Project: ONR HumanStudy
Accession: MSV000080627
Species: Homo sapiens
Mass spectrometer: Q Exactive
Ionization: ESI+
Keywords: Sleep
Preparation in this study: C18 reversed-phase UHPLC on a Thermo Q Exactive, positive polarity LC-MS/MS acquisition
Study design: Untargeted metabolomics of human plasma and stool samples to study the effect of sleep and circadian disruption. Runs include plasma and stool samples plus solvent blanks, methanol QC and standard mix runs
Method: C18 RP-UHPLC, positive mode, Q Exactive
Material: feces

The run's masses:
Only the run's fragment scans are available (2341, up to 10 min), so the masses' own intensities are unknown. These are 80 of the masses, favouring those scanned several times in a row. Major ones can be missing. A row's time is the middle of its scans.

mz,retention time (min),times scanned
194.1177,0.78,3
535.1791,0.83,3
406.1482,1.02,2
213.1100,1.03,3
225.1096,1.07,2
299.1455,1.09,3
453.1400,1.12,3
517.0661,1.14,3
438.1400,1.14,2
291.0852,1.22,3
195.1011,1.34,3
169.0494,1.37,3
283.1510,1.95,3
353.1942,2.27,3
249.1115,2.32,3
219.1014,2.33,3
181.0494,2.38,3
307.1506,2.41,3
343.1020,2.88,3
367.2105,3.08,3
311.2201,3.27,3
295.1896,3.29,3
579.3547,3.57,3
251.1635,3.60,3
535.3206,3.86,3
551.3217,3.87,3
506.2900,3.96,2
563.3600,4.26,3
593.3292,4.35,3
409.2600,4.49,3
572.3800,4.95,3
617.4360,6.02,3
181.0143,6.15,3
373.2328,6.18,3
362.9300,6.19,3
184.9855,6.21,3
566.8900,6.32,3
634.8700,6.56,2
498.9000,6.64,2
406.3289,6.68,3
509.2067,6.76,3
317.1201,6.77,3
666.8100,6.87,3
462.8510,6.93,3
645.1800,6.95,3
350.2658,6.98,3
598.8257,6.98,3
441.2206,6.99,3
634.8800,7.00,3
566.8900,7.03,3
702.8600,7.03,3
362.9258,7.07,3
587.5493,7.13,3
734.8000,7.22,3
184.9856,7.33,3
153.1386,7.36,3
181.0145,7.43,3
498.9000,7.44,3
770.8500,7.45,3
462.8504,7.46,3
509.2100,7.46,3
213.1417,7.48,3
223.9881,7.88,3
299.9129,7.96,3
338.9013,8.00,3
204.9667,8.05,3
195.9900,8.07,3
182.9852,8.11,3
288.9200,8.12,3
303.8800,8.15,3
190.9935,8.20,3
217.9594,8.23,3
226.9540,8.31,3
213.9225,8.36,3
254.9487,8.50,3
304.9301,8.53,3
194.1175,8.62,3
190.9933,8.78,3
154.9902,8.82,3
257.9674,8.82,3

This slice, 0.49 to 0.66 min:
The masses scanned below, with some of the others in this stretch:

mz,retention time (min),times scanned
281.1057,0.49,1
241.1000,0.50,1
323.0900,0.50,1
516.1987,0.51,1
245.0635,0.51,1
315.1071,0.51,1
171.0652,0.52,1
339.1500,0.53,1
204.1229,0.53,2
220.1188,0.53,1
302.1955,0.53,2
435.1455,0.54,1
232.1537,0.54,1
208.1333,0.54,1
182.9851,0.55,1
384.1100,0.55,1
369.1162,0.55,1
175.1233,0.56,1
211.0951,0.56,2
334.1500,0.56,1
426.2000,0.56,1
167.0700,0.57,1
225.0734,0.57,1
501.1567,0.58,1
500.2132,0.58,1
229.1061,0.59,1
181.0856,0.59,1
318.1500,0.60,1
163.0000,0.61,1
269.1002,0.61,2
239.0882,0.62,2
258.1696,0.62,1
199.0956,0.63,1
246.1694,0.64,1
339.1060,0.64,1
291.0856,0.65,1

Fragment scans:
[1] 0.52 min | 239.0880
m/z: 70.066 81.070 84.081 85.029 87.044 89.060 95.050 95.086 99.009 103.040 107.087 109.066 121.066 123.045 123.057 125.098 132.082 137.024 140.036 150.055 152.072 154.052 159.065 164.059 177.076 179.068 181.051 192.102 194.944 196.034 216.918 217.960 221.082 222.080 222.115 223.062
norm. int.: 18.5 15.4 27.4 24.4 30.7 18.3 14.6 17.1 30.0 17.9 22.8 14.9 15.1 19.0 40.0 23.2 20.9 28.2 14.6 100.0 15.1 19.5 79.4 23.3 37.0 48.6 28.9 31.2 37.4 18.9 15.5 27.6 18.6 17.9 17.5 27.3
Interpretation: Neutral losses: C2H4O2 to 179.068. Low-mass fragments fit 107.087 C8H11+, 99.009 C4H3O3+, 95.086 C7H11+, 89.060 C4H9O2+, 87.044 C4H7O2+, 85.029 C4H5O2+, 81.070 C6H9+, 70.066 C4H8N+. Often a marker: 89.060 (polyethylene glycol unit), 70.066 (proline immonium); isomers are possible.

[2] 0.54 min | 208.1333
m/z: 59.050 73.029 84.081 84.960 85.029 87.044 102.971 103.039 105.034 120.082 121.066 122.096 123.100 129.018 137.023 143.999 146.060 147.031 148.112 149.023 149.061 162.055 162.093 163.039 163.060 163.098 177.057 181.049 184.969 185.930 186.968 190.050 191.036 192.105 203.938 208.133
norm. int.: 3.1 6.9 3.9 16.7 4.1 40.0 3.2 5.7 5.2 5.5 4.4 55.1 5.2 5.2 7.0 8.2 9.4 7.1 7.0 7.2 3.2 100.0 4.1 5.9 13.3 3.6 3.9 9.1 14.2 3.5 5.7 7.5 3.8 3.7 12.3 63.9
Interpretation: Best ion formula, uncertain: C12H18NO2+. This scan alone may not settle the call.

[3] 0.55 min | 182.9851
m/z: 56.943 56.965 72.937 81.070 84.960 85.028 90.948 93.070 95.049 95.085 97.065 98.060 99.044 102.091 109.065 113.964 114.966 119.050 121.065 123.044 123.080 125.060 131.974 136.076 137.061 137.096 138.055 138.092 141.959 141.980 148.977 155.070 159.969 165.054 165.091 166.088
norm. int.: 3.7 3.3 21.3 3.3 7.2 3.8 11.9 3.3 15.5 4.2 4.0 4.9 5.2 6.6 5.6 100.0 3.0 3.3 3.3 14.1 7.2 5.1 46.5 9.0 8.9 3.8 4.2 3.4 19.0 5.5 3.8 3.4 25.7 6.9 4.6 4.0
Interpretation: Likely inorganic or metal-containing ion. This scan alone may not settle the call. Estimated probability 0.78.

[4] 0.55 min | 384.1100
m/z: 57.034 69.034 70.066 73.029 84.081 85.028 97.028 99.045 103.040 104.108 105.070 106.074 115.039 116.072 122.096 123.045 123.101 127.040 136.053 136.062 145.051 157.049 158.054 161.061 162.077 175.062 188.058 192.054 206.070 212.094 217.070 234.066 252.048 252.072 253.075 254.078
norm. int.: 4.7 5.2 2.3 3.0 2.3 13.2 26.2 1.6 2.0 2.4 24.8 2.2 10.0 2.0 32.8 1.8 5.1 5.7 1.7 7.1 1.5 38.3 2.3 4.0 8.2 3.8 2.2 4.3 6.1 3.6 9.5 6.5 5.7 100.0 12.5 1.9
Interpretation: [M+H]+ of C14H17N5O8; a weak lead is S-N6-succinyladenosine, O=C(O)CC(Nc1ncnc2c1ncn2C1OC(CO)C(O)C1O)C(=O)O or something close to it. Estimated probability 0.59.
Peak formulas, by exact mass:
- 252.072 C9H10N5O4+
- 206.070 C13H8N3+
- 161.061 C10H9O2+
- 127.040 C6H7O3+
- 122.096 C8H12N+
- 115.039 C5H7O3+
- 105.070 C8H9+
- 97.028 C5H5O2+
- 85.028 C4H5O2+
- 69.034 C4H5O+
- 57.034 C3H5O+
Candidates for C14H17N5O8 [M+H]+, with the chance of each:
- S-N6-succinyladenosine, O=C(O)CC(Nc1ncnc2c1ncn2C1OC(CO)C(O)C1O)C(=O)O 0.33
- not listed 0.67

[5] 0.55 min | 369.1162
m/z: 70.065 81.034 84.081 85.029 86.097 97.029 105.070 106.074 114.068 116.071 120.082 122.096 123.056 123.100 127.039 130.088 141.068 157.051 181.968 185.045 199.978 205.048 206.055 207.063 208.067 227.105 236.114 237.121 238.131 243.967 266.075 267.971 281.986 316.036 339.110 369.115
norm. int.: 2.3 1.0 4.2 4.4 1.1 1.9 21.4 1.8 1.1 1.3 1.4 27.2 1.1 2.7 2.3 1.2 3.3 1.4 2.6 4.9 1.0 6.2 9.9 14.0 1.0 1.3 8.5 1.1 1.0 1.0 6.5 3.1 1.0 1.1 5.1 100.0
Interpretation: Neutral losses: C6H10O5 to 207.063. Low-mass fragments fit 122.096 C8H12N+, 120.082 C8H10N+, 105.070 C8H9+, 85.029 C4H5O2+, 84.081 C5H10N+, 70.065 C4H8N+. Often a marker: 84.081 (lysine or pipecolate immonium); isomers are possible.

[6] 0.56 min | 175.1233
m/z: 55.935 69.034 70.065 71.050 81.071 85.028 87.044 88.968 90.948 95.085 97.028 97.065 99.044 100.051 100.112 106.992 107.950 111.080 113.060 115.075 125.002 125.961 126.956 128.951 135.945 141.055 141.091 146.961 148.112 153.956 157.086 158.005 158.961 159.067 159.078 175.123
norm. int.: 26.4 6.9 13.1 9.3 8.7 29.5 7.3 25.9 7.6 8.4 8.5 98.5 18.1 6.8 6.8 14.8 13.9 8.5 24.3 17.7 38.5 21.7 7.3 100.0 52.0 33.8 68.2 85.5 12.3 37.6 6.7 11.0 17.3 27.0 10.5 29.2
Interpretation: Neutral losses: HCN to 148.112. Low-mass fragments fit 148.112 C10H14N+, 81.071 C6H9+, 70.065 C4H8N+.

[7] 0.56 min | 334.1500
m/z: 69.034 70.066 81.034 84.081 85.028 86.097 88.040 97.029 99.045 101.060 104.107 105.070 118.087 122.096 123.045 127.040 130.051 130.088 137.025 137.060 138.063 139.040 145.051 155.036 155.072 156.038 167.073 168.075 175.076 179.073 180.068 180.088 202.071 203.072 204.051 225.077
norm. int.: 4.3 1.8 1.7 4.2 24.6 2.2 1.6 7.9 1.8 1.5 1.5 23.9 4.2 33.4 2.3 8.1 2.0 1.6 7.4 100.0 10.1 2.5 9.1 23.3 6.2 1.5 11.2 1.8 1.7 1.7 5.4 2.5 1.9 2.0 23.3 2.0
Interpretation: Ion formula C14H24NO8+; adduct and structure open. Estimated probability 1.00. Likely class: Organooxygen compounds.
Peak formulas, by exact mass:
- 204.051 C7H10NO6+
- 137.060 C8H9O2+
- 127.040 C6H7O3+
- 105.070 C8H9+
- 97.029 C5H5O2+
- 85.028 C4H5O2+
- 69.034 C4H5O+

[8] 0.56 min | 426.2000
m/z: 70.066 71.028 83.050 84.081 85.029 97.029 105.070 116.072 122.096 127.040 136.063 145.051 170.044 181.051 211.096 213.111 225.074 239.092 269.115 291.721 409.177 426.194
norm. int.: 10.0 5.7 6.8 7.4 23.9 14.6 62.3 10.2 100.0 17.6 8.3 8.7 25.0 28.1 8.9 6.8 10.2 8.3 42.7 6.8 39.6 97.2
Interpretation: Tentative formulas, best first: C23H28N3O5+, score 0.69; C21H29N3NaO5+, score 0.17. If right, neutral C23H27N3O5, [M+H]+. Under C23H28N3O5+: assigned ions: 409.177 C23H25N2O5+, 239.092 C12H15O5+, 225.074 C11H13O5+, 213.111 C11H17O4+, 211.096 C11H15O4+, 181.051 C9H9O4+, 170.044 C7H8NO4+, 127.040 C6H7O3+, 122.096 C8H12N+, 116.072 C5H10NO2+, 105.070 C8H9+, 97.029 C5H5O2+, 85.029 C4H5O2+, 84.081 C5H10N+, 83.050 C5H7O+, 70.066 C4H8N+. Neutral losses: NH3 to 409.177.

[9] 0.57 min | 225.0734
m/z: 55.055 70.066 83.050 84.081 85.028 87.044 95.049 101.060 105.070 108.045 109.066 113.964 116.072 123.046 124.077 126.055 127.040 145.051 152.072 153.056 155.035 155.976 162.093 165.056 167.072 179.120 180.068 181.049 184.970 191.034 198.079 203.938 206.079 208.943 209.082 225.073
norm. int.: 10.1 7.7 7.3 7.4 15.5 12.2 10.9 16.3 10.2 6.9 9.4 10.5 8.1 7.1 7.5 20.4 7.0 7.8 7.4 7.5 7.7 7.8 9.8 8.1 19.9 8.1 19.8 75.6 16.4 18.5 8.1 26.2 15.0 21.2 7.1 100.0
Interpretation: Low-mass fragments fit 109.066 C7H9O+, 87.044 C4H7O2+, 85.028 C4H5O2+, 70.066 C4H8N+, 55.055 C4H7+.

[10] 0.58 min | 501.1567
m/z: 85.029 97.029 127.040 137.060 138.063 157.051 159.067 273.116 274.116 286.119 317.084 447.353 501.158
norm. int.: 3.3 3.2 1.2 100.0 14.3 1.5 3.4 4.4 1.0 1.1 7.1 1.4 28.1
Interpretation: [M+Na]+ of C20H30O13; a weak lead is Kelampayoside A, COc1cc(OC2OC(COC3OCC(O)(CO)C3O)C(O)C(O)C2O)cc(OC)c1OC or something close to it. Estimated probability 0.60.
Peak formulas, by exact mass:
- 501.158 precursor
- 273.116 C9H21O9+
- 137.060 C8H9O2+
Candidates for C20H30O13 [M+Na]+, with the chance of each:
- Kelampayoside A, COc1cc(OC2OC(COC3OCC(O)(CO)C3O)C(O)C(O)C2O)cc(OC)c1OC 0.10
- COc1cc(OC2OC(COC3OCC(O)C(O)C3O)C(O)C(O)C2O)cc(OC)c1OC 0.05
- not listed 0.85

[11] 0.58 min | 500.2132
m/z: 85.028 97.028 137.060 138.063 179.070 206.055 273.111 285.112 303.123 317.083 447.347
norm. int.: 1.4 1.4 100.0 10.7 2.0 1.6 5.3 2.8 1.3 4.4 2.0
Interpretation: Ion C23H34NO11+, likely [M+NH4]+ of C23H30O11; structure open. Estimated probability 0.99.
Peak formulas, by exact mass:
- 273.111 C16H17O4+
- 137.060 C8H9O2+
Candidates for C23H30O11 [M+NH4]+, with the chance of each:
- Hovetrichoside A, COc1cc(C(CO)C(OC2OC(CO)C(O)C(O)C2O)c2ccc(O)c(OC)c2)ccc1O 0.12
- COc1cc(C(CO)C(O)c2ccc(OC3OC(CO)C(O)C(O)C3O)c(OC)c2)ccc1O 0.11
- not listed 0.77

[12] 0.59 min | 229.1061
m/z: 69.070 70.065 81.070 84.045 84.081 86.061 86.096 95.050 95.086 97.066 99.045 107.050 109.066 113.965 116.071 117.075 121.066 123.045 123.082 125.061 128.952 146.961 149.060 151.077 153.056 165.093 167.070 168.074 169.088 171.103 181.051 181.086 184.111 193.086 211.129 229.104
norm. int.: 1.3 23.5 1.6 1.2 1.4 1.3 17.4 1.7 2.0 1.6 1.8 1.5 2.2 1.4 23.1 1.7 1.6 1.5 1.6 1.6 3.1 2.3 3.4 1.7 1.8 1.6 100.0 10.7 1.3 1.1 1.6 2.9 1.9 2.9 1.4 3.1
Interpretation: Low-mass fragments fit 86.096 C5H12N+, 70.065 C4H8N+. Often a marker: 86.096 (leucine or isoleucine immonium), 70.065 (proline immonium); isomers are possible.

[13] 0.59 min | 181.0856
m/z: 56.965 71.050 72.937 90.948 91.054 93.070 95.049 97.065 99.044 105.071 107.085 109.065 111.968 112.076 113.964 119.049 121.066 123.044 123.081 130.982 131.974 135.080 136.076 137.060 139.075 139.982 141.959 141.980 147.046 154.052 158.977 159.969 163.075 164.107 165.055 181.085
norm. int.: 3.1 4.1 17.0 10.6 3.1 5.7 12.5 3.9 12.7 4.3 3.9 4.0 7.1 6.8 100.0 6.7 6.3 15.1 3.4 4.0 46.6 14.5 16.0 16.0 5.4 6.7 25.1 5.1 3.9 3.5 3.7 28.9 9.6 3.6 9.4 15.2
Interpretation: Best ion formula, uncertain: C10H13O3+. Some main peaks are unassigned, so the spectrum may be mixed.

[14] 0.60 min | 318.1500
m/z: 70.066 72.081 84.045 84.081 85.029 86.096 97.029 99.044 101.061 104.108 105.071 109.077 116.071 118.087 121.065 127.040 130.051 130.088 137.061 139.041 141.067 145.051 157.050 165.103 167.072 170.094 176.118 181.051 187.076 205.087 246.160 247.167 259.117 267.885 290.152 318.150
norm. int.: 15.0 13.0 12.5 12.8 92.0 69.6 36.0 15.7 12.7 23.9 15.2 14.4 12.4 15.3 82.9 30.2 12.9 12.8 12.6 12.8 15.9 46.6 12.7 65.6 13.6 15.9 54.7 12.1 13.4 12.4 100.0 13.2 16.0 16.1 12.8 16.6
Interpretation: Tentative formulas, best first: C18H24NO2S+, score 0.15. Low-mass fragments fit 130.088 C6H12NO2+, 118.087 C5H12NO2+, 116.071 C5H10NO2+, 109.077 C6H9N2+, 105.071 C8H9+, 104.108 C5H14NO+, 101.061 C5H9O2+, 86.096 C5H12N+, 85.029 C4H5O2+, 84.081 C5H10N+, 84.045 C4H6NO+, 72.081 C4H10N+, 70.066 C4H8N+. Often a marker: 104.108 (choline), 86.096 (leucine or isoleucine immonium), 70.066 (proline immonium); isomers are possible.

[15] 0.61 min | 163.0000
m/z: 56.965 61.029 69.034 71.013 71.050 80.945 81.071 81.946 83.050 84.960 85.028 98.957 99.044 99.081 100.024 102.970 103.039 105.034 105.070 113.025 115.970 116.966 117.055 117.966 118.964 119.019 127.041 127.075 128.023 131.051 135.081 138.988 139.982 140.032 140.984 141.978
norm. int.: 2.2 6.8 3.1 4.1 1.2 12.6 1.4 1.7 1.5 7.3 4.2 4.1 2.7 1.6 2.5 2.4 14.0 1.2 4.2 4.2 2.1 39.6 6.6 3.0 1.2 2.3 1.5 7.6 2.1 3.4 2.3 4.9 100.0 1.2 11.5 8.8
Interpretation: Likely inorganic or metal-containing ion. Estimated probability 0.80.

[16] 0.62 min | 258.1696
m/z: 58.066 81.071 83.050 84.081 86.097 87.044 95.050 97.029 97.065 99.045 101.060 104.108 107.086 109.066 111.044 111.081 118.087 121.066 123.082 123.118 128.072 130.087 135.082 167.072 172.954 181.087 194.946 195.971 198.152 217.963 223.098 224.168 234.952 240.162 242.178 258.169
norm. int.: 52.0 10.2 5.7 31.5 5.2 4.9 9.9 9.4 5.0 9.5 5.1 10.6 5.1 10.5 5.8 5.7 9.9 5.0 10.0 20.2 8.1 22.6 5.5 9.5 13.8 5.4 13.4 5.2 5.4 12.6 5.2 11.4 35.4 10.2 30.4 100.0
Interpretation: Best ion formula, uncertain: C13H24NO4+. Estimated probability 0.67.
Peak formulas, by exact mass:
- 258.169 precursor
- 181.087 C10H13O3+
- 130.087 C6H12NO2+
- 128.072 C6H10NO2+
- 123.118 C9H15+
- 121.066 C8H9O+
- 118.087 C5H12NO2+
- 111.081 C7H11O+
- 111.044 C6H7O2+
- 109.066 C7H9O+
- 107.086 C8H11+
- 104.108 C5H14NO+
- 101.060 C5H9O2+
- 99.045 C5H7O2+
- 97.065 C6H9O+
- 97.029 C5H5O2+
- 95.050 C6H7O+
- 87.044 C4H7O2+
- 86.097 C5H12N+
- 84.081 C5H10N+
- 83.050 C5H7O+
- 81.071 C6H9+
- 58.066 C3H8N+

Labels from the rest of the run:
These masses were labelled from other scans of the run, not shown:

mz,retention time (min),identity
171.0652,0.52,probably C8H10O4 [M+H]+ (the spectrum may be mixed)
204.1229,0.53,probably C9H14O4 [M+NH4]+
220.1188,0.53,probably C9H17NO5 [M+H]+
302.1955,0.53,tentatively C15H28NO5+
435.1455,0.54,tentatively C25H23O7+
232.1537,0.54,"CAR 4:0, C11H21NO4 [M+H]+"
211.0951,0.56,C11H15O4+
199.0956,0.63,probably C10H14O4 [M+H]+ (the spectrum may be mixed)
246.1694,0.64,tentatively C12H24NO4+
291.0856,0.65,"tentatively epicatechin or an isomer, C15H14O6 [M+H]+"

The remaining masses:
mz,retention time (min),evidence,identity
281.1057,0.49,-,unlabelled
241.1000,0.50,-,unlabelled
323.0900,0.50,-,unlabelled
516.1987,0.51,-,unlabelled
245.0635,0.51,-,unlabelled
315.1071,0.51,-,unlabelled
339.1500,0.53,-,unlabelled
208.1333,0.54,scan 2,tentatively C12H18NO2+
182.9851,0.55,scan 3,probably an inorganic or metal-containing ion
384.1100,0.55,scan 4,"tentatively S-N6-succinyladenosine or an isomer, C14H17N5O8 [M+H]+"
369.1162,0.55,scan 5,unlabelled
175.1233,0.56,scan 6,unlabelled
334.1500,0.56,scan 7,C14H24NO8+
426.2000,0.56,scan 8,unlabelled
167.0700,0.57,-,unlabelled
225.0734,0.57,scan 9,unlabelled
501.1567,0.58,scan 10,"tentatively Kelampayoside A or an isomer, C20H30O13 [M+Na]+"
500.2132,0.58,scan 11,probably C23H30O11 [M+NH4]+
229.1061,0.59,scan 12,unlabelled
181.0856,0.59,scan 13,tentatively C10H13O3+ (the spectrum may be mixed)
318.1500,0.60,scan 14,unlabelled
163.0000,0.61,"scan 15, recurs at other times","probably an inorganic or metal-containing ion (perhaps background, or a peak's tail)"
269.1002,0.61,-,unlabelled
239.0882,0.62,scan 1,unlabelled
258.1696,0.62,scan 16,tentatively C13H24NO4+
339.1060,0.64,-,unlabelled